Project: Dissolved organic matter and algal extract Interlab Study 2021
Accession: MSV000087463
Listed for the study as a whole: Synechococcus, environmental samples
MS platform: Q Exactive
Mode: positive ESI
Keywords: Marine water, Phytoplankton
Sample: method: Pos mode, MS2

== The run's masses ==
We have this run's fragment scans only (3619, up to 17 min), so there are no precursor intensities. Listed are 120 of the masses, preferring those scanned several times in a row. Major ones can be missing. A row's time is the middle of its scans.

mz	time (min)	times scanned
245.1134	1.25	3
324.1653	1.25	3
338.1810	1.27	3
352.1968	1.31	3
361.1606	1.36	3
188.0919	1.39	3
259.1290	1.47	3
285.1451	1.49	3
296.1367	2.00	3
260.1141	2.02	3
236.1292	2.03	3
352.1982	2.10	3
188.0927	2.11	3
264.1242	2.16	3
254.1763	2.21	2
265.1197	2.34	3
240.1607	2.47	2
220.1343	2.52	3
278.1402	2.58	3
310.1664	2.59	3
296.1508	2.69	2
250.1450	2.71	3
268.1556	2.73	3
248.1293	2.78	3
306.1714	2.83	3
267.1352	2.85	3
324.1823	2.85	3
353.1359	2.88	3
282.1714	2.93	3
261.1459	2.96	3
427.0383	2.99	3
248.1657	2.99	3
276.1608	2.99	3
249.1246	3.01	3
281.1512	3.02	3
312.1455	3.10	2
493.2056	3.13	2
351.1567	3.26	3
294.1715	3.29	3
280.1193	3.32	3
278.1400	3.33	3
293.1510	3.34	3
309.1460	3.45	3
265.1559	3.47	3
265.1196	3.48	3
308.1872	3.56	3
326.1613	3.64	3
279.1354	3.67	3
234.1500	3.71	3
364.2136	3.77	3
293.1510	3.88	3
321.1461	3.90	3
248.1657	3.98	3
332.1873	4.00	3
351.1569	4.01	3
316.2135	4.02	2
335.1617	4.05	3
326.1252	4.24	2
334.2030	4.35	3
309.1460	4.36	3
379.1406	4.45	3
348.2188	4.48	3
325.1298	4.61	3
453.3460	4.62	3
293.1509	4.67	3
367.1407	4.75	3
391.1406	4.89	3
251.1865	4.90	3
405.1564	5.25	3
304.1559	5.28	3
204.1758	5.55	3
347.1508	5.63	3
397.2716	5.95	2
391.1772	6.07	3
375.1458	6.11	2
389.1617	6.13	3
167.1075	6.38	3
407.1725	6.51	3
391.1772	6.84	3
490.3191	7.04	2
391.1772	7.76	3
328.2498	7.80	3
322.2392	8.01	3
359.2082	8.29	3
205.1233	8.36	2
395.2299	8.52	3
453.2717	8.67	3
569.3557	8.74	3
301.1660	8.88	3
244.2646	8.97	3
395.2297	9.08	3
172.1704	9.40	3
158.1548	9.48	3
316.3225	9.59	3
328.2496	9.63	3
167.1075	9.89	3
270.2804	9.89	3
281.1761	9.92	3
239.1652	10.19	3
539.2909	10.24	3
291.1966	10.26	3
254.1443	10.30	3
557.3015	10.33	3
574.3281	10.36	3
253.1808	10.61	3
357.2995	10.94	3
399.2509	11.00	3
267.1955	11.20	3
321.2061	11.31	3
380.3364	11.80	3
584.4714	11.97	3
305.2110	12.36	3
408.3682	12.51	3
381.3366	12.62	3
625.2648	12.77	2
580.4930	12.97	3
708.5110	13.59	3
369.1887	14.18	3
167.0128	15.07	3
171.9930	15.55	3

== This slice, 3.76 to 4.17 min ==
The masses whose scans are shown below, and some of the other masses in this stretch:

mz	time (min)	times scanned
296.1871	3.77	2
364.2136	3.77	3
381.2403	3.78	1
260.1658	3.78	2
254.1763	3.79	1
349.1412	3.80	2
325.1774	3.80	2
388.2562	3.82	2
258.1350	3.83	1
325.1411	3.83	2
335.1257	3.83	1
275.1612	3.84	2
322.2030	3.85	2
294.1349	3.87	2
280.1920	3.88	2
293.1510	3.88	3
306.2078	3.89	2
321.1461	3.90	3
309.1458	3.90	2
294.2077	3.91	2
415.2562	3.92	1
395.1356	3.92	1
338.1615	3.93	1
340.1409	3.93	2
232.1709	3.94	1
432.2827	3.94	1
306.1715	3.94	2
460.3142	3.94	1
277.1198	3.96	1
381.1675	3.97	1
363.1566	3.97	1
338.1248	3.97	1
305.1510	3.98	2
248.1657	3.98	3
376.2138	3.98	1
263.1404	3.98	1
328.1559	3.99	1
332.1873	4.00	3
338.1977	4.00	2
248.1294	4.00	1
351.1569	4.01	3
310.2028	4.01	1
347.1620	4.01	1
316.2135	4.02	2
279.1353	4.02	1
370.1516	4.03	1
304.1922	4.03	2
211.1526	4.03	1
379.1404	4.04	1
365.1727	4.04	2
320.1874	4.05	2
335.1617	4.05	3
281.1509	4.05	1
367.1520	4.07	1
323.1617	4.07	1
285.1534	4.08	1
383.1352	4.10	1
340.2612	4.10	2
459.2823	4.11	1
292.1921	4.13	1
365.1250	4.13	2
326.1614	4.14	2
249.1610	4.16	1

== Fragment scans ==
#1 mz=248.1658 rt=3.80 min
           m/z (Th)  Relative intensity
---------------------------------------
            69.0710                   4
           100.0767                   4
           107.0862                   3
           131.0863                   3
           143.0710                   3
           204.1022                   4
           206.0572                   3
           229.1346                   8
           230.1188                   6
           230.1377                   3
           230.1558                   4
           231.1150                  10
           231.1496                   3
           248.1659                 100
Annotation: Tentative composition C15H22NO2+.

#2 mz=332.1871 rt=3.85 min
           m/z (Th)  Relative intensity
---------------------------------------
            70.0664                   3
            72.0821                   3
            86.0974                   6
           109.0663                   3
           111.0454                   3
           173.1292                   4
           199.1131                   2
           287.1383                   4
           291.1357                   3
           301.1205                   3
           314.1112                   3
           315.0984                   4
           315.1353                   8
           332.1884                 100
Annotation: Tentative composition C19H26NO4+. This scan alone may not settle the call. (p = 0.71).
Annotated peaks: 70.0664 = C4H8N+; 72.0821 = C4H10N+; 86.0974 = C5H12N+; 109.0663 = C7H9O+; 111.0454 = C6H7O2+; 199.1131 = C14H15O+; 332.1884 = C19H26NO4+ precursor

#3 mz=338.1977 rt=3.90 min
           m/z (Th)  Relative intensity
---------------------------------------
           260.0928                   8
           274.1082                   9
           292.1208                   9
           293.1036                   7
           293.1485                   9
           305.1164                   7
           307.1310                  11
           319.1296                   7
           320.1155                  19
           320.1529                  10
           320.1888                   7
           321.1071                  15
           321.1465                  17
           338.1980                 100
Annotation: Tentative composition C18H28NO5+.

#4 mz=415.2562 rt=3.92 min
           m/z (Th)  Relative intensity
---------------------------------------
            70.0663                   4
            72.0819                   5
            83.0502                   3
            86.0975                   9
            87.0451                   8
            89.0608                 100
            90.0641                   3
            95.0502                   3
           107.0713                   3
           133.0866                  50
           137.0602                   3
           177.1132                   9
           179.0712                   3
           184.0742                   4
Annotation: Likely Nonaethylene glycol, OCCOCCOCCOCCOCCOCCOCCOCCOCCO (C18H38O10, [M+H]+). (p = 0.72).
Ranked candidates for C18H38O10 [M+H]+: Nonaethylene glycol, OCCOCCOCCOCCOCCOCCOCCOCCOCCO: 0.72; none of these: 0.28
Annotated peaks: 87.0451 = C4H7O2+; 89.0608 = C4H9O2+ (*CCOCCO); 177.1132 = C8H17O4+ (*CCOCCOCCOCCO)

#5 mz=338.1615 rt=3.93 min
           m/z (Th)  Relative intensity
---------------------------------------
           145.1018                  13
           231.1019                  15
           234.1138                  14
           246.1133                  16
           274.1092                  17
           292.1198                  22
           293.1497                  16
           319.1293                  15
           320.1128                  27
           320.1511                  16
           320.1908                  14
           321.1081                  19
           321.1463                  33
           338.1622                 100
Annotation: Tentative composition C17H24NO6+. (p = 0.72).
Annotated peaks: 145.1018 = C11H13+; 231.1019 = C14H15O3+; 234.1138 = C13H16NO3+; 246.1133 = C14H16NO3+ (C3H8O3 lost); 274.1092 = C15H16NO4+; 292.1198 = C15H18NO5+ (C2H6O lost); 320.1511 = C17H22NO5+ (H2O lost); 338.1622 = C17H24NO6+ precursor

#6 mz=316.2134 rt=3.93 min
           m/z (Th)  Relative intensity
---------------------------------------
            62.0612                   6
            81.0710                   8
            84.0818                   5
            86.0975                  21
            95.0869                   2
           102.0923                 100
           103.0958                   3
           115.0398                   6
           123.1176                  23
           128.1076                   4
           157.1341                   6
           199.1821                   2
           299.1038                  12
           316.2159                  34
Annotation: Ion C16H30NO5+, likely [M+H]+ of C16H29NO5; structure open. (p = 0.94). Likely class: Fatty Acyls.
Ranked candidates for C16H29NO5 [M+H]+: COC(=O)CCC(=O)OCCN1C(C)(C)CC(O)CC1(C)C: 0.10; CC1(C)CC(OC(=O)CCCC(=O)O)CC(C)(C)N1CCO (in silico): 0.04; COC(=O)CCC(=O)OC1CC(C)(C)N(CCO)C(C)(C)C1 (in silico): 0.04; none of these: 0.82
Annotated peaks: 62.0612 = C2H8NO+; 81.0710 = C6H9+; 84.0818 = C5H10N+; 86.0975 = C5H12N+; 102.0923 = C5H12NO+; 115.0398 = C5H7O3+; 123.1176 = C9H15+; 316.2159 = C16H30NO5+ precursor

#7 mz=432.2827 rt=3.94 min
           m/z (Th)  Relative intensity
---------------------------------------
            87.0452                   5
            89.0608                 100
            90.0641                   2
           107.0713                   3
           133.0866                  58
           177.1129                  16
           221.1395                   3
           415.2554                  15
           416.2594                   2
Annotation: Comes out with scan 4, and together they fit one molecule, C18H38O10, as [M+H]+ there and [M+NH4]+ here. Likely Nonaethylene glycol, OCCOCCOCCOCCOCCOCCOCCOCCOCCO (C18H38O10, [M+NH4]+). (p = 0.88). Likely class: Organooxygen compounds.
Ranked candidates for C18H38O10 [M+NH4]+: Nonaethylene glycol, OCCOCCOCCOCCOCCOCCOCCOCCOCCO: 0.88; none of these: 0.12
Annotated peaks: 87.0452 = C4H7O2+; 89.0608 = C4H9O2+ (*CCOCCO); 177.1129 = C8H17O4+ (*CCOCCOCCOCCO); 415.2554 = C18H39O10+ (NH3 lost)

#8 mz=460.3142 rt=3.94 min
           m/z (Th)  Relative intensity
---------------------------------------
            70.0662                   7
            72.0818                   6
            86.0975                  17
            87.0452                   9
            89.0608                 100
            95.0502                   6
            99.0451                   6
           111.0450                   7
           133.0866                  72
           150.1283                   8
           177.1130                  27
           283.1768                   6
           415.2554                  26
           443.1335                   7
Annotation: Ion C20H46NO10+, likely [M+NH4]+ of C20H42O10; structure open. (p = 0.77). Likely class: Organooxygen compounds.
Annotated peaks: 87.0452 = C4H7O2+; 89.0608 = C4H9O2+; 95.0502 = C6H7O+; 99.0451 = C5H7O2+; 111.0450 = C6H7O2+; 150.1283 = C10H16N+; 177.1130 = C8H17O4+; 283.1768 = C12H27O7+; 415.2554 = C18H39O10+ (C2H7N lost)

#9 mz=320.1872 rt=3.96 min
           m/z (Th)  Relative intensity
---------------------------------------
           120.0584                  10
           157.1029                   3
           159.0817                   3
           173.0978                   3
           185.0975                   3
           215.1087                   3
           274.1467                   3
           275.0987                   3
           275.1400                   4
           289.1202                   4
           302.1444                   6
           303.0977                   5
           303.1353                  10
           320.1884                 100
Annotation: Composition C18H26NO4+; not identified further. (p = 0.94).
Annotated peaks: 120.0584 = C8H8O+•; 157.1029 = C12H13+; 159.0817 = C11H11O+; 173.0978 = C12H13O+; 185.0975 = C13H13O+; 215.1087 = C14H15O2+; 274.1467 = C16H20NO3+ (C2H6O lost); 320.1884 = C18H26NO4+ precursor

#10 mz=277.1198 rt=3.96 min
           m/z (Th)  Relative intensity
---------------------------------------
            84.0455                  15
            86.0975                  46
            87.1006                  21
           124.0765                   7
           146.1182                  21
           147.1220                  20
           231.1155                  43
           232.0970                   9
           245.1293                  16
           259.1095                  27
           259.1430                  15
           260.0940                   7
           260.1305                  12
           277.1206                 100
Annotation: Composition C14H17N2O4+; not identified further. (p = 0.93).
Annotated peaks: 84.0455 = C4H6NO+; 86.0975 = C5H12N+; 124.0765 = C7H10NO+; 259.1095 = C14H15N2O3+ (H2O lost); 260.0940 = C14H14NO4+ (NH3 lost); 277.1206 = C14H17N2O4+ precursor

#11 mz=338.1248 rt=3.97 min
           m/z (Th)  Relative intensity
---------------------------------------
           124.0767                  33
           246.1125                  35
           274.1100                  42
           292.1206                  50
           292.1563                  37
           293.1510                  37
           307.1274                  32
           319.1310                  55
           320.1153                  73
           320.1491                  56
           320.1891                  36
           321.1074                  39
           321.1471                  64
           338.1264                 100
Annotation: Ion C16H20NO7+, likely [M+H]+ of C16H19NO7; structure open.

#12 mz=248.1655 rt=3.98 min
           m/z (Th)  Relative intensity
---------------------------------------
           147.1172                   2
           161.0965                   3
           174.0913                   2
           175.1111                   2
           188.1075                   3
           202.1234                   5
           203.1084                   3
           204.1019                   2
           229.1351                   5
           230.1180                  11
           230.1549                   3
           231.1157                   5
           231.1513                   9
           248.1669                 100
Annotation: Composition C15H22NO2+; not identified further. (p = 0.93).
Annotated peaks: 147.1172 = C11H15+; 161.0965 = C11H13O+ (C4H9NO lost); 188.1075 = C12H14NO+ (C3H8O lost); 202.1234 = C13H16NO+ (C2H6O lost); 203.1084 = C13H15O2+ (C2H7N lost); 230.1549 = C15H20NO+ (H2O lost); 248.1669 = C15H22NO2+ precursor

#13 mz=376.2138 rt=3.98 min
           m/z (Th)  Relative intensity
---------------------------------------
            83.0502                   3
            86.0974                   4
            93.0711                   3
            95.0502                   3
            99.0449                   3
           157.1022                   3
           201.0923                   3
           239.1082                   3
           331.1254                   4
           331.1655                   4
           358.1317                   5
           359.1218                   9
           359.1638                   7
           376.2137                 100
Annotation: Tentative composition C21H30NO5+. (p = 0.76).
Annotated peaks: 83.0502 = C5H7O+; 93.0711 = C7H9+; 95.0502 = C6H7O+; 99.0449 = C5H7O2+; 157.1022 = C12H13+; 201.0923 = C13H13O2+; 376.2137 = C21H30NO5+ precursor

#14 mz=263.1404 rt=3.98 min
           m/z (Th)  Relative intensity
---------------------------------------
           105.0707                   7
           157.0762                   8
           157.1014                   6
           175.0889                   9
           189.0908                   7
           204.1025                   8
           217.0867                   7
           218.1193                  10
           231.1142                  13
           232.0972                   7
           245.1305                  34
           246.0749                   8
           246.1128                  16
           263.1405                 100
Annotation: Tentative composition C14H19N2O3+. (p = 0.81).
Annotated peaks: 105.0707 = C8H9+; 157.0762 = C10H9N2+; 157.1014 = C12H13+; 204.1025 = C12H14NO2+ (C2H5NO lost); 217.0867 = C13H13O3+ (CH6N2 lost); 218.1193 = C13H16NO2+ (CH3NO lost); 231.1142 = C13H15N2O2+ (CH4O lost); 232.0972 = C13H14NO3+ (CH5N lost); 245.1305 = C14H17N2O2+ (H2O lost); 246.1128 = C14H16NO3+ (NH3 lost); 263.1405 = C14H19N2O3+ precursor

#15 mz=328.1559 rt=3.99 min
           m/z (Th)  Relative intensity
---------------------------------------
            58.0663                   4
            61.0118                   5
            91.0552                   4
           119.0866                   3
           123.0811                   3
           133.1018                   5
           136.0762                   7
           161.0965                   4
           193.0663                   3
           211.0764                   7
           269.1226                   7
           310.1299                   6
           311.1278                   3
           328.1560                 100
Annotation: Tentative composition C19H22NO4+. (p = 0.89).
Annotated peaks: 58.0663 = C3H8N+; 91.0552 = C7H7+; 119.0866 = C9H11+; 136.0762 = C8H10NO+; 161.0965 = C11H13O+; 193.0663 = C14H9O+; 211.0764 = C14H11O2+; 328.1560 = C19H22NO4+ precursor

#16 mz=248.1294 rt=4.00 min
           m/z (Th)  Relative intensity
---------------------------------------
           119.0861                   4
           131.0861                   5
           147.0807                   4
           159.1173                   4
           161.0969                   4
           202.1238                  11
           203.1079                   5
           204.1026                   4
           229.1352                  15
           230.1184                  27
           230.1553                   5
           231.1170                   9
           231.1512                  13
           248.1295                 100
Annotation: Composition C14H18NO3+; not identified further. May be an in-source fragment. (p = 0.99).
Annotated peaks: 119.0861 = C9H11+; 131.0861 = C10H11+; 147.0807 = C10H11O+; 159.1173 = C12H15+ (C2H3NO3 lost); 161.0969 = C11H13O+ (C3H5NO2 lost); 202.1238 = C13H16NO+ (CH2O2 lost); 203.1079 = C13H15O2+ (CH3NO lost); 204.1026 = C12H14NO2+ (C2H4O lost); 230.1184 = C14H16NO2+ (H2O lost); 248.1295 = C14H18NO3+ precursor

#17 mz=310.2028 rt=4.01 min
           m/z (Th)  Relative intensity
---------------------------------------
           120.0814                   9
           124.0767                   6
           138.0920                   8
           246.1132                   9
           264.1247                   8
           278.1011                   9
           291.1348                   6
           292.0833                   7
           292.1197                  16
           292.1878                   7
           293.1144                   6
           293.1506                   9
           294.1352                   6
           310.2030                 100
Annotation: Composition C17H28NO4+; not identified further. This scan alone may not settle the call.

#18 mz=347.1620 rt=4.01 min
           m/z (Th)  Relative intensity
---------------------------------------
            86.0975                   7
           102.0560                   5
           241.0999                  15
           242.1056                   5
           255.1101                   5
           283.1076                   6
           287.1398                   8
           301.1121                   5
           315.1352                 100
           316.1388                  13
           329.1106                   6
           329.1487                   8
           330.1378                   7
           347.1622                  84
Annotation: Composition C18H23N2O5+; not identified further. (p = 0.99).
Annotated peaks: 86.0975 = C5H12N+; 102.0560 = C4H8NO2+; 241.0999 = C14H13N2O2+; 287.1398 = C16H19N2O3+ (C2H4O2 lost); 315.1352 = C17H19N2O4+ (CH4O lost); 347.1622 = C18H23N2O5+ precursor

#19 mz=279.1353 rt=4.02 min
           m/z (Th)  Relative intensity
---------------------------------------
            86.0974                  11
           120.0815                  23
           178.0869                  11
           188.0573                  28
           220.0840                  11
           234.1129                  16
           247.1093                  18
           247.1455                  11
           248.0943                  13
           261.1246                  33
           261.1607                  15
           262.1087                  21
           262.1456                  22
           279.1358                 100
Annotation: Tentative composition C14H19N2O4+. This scan alone may not settle the call. (p = 0.88).
Annotated peaks: 86.0974 = C5H12N+; 120.0815 = C8H10N+; 178.0869 = C10H12NO2+; 234.1129 = C13H16NO3+ (CH3NO lost); 247.1093 = C13H15N2O3+ (CH4O lost); 248.0943 = C13H14NO4+ (CH5N lost); 261.1246 = C14H17N2O3+ (H2O lost); 262.1087 = C14H16NO4+ (NH3 lost); 279.1358 = C14H19N2O4+ precursor

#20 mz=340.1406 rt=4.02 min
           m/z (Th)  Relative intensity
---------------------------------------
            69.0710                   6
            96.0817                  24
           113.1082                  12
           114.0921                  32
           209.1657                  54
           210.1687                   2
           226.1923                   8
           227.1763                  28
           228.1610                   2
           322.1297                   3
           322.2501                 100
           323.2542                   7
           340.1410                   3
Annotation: Tentative composition C16H22NO7+. This scan alone may not settle the call. Some main peaks are unassigned, so the spectrum may be mixed.

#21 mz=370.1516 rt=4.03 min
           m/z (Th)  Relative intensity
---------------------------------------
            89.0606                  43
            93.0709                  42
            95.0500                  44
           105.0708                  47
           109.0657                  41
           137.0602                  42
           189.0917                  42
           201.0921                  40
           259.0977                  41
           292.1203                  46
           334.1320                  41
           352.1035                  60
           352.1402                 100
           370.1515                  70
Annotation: Composition C17H24NO8+; not identified further. (p = 0.99).
Annotated peaks: 89.0606 = C4H9O2+; 93.0709 = C7H9+; 95.0500 = C6H7O+; 105.0708 = C8H9+; 109.0657 = C7H9O+; 137.0602 = C8H9O2+; 189.0917 = C12H13O2+; 201.0921 = C13H13O2+; 259.0977 = C15H15O4+; 292.1203 = C15H18NO5+ (C2H6O3 lost); 334.1320 = C17H20NO6+ (2 H2O lost); 352.1402 = C17H22NO7+ (H2O lost); 370.1515 = C17H24NO8+ precursor

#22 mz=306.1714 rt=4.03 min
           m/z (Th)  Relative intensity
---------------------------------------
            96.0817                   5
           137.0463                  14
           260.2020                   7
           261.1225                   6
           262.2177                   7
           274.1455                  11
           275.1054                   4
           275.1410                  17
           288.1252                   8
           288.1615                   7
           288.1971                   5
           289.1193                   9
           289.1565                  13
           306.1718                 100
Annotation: Composition C17H24NO4+; not identified further. This scan alone may not settle the call.

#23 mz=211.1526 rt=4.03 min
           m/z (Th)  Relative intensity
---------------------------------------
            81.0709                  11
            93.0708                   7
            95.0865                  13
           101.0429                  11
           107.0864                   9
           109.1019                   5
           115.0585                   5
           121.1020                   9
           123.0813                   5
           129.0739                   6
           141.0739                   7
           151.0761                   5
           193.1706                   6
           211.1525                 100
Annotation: Small ions: 109.1019 C8H13+, 107.0864 C8H11+, 95.0865 C7H11+, 93.0708 C7H9+, 81.0709 C6H9+. No confident formula. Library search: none.

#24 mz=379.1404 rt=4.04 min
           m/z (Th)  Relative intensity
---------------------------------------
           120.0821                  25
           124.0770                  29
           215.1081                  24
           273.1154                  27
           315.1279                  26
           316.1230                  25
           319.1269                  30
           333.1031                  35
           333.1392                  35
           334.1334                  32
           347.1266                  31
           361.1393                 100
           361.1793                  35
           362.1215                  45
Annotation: Small ions: 124.0770 C7H10NO+, 120.0821 C8H10N+. Possible markers: 120.0821 (phenylalanine immonium). No confident formula. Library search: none.

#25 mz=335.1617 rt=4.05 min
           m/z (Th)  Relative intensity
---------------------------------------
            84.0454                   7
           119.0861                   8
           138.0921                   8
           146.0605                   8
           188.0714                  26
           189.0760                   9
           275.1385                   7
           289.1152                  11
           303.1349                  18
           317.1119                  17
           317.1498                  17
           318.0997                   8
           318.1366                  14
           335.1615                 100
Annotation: Tentative composition C17H23N2O5+. (p = 0.84).
Annotated peaks: 84.0454 = C4H6NO+; 119.0861 = C9H11+; 138.0921 = C8H12NO+; 146.0605 = C9H8NO+; 188.0714 = C11H10NO2+; 303.1349 = C16H19N2O4+ (CH4O lost); 317.1498 = C17H21N2O4+ (H2O lost); 318.1366 = C17H20NO5+ (NH3 lost); 335.1615 = C17H23N2O5+ precursor

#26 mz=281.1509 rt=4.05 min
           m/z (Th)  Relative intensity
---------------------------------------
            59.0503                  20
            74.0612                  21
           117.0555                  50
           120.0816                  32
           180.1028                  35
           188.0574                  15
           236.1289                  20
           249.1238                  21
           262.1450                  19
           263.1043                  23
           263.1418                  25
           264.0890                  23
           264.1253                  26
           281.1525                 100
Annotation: Ion C14H21N2O4+, likely [M+H]+ of C14H20N2O4; structure open. (p = 0.96). Likely class: Carboxylic acids and derivatives.
Annotated peaks: 59.0503 = C3H7O+; 74.0612 = C3H8NO+; 117.0555 = C5H9O3+; 120.0816 = C8H10N+; 180.1028 = C10H14NO2+; 236.1289 = C13H18NO3+ (CH3NO lost); 249.1238 = C13H17N2O3+ (CH4O lost); 263.1418 = C14H19N2O3+ (H2O lost); 264.1253 = C14H18NO4+ (NH3 lost); 281.1525 = C14H21N2O4+ precursor

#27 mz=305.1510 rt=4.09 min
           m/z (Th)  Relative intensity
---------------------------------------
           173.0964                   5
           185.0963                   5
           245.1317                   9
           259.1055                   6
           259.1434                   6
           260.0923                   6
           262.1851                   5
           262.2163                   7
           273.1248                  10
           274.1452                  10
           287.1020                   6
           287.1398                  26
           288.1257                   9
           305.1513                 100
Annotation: Composition C16H21N2O4+; not identified further. (p = 0.91).
Annotated peaks: 173.0964 = C12H13O+; 185.0963 = C13H13O+; 260.0923 = C14H14NO4+ (C2H7N lost); 273.1248 = C15H17N2O3+ (CH4O lost); 287.1398 = C16H19N2O3+ (H2O lost); 288.1257 = C16H18NO4+ (NH3 lost); 305.1513 = C16H21N2O4+ precursor

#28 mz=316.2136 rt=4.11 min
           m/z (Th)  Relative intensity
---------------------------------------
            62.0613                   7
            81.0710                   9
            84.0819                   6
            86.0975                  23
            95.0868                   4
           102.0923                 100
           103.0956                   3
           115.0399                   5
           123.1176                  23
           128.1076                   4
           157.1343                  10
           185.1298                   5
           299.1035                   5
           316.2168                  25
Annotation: Ion C16H30NO5+, likely [M+H]+ of C16H29NO5; structure open. (p = 0.93). Likely class: Fatty Acyls.
Ranked candidates for C16H29NO5 [M+H]+: COC(=O)CCC(=O)OCCN1C(C)(C)CC(O)CC1(C)C: 0.10; CC1(C)CC(OC(=O)CCCC(=O)O)CC(C)(C)N1CCO (in silico): 0.04; COC(=O)CCC(=O)OC1CC(C)(C)N(CCO)C(C)(C)C1 (in silico): 0.04; none of these: 0.82
Annotated peaks: 62.0613 = C2H8NO+; 81.0710 = C6H9+; 84.0819 = C5H10N+; 86.0975 = C5H12N+; 102.0923 = C5H12NO+; 115.0399 = C5H7O3+; 123.1176 = C9H15+; 316.2168 = C16H30NO5+ precursor

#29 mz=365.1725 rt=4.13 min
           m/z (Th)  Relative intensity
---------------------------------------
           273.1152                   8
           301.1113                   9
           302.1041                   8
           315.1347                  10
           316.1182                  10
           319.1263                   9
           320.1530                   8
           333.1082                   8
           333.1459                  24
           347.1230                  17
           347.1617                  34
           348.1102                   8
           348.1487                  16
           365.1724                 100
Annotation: Tentative composition C18H25N2O6+. (p = 0.82).
Annotated peaks: 273.1152 = C16H17O4+ (C2H8N2O2 lost); 302.1041 = C16H16NO5+; 315.1347 = C17H19N2O4+; 333.1459 = C17H21N2O5+ (CH4O lost); 347.1617 = C18H23N2O5+ (H2O lost); 365.1724 = C18H25N2O6+ precursor

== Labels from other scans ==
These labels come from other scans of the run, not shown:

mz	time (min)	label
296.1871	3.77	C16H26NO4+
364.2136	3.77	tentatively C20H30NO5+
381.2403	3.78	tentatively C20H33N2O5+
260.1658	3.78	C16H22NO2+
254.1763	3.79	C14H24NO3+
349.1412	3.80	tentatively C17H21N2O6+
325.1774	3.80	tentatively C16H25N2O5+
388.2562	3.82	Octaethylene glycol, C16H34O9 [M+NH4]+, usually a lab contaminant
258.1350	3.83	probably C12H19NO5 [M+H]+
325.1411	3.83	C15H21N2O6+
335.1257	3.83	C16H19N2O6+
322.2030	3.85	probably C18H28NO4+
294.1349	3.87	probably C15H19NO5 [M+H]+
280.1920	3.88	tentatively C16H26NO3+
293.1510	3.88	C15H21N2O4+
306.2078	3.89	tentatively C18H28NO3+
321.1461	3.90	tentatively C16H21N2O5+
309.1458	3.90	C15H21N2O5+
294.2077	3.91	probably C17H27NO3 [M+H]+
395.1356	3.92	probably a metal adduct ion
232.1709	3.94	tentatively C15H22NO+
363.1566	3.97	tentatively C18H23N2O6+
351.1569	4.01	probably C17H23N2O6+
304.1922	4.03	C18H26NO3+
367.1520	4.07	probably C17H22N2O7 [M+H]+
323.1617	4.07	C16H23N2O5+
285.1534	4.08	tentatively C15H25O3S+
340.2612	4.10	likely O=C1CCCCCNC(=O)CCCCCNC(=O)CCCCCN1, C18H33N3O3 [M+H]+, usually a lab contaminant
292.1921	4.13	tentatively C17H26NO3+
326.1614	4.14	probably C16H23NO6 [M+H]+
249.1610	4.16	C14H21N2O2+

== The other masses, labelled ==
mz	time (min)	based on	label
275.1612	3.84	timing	probably [M+NH4]+ of the molecule that gives 258.1350 (C12H19NO5)
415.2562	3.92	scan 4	likely Nonaethylene glycol, C18H38O10 [M+H]+, usually a lab contaminant
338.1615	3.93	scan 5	tentatively C17H24NO6+
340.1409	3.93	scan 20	tentatively C16H22NO7+ (the spectrum may be mixed)
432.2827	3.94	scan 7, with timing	probably [M+NH4]+ of the molecule that gives 415.2562 (likely Nonaethylene glycol), usually a lab contaminant
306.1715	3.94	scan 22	probably C17H24NO4+
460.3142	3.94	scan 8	probably C20H42O10 [M+NH4]+
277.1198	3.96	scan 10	C14H17N2O4+
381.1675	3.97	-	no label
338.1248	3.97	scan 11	probably C16H19NO7 [M+H]+
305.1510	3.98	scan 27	C16H21N2O4+
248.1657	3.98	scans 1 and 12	tentatively C15H22NO2+
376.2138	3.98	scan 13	tentatively C21H30NO5+
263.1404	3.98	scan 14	tentatively C14H19N2O3+
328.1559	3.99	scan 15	tentatively C19H22NO4+
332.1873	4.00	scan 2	tentatively C19H26NO4+
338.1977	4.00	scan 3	tentatively C18H28NO5+
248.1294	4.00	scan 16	C14H18NO3+
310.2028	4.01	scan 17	probably C17H28NO4+
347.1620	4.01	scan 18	C18H23N2O5+
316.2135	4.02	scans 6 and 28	probably C16H29NO5 [M+H]+
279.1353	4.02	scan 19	tentatively C14H19N2O4+
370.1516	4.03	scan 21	C17H24NO8+
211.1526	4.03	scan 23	no label
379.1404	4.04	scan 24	no label
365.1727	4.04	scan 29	tentatively C18H25N2O6+
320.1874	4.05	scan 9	C18H26NO4+
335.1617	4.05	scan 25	tentatively C17H23N2O5+
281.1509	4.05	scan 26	probably C14H20N2O4 [M+H]+
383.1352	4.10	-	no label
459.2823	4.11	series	likely an ethoxylated polymer, one of a series with steps of C2H4O
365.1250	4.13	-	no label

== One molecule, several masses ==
- At 3.83 min, 2 masses probably come from one molecule, C12H19NO5: 258.1350 [M+H]+ and 275.1612 [M+NH4]+.
- At 3.92 min, 2 masses probably come from one molecule, likely Nonaethylene glycol (C18H38O10), usually a lab contaminant: 415.2562 [M+H]+ and 432.2827 [M+NH4]+.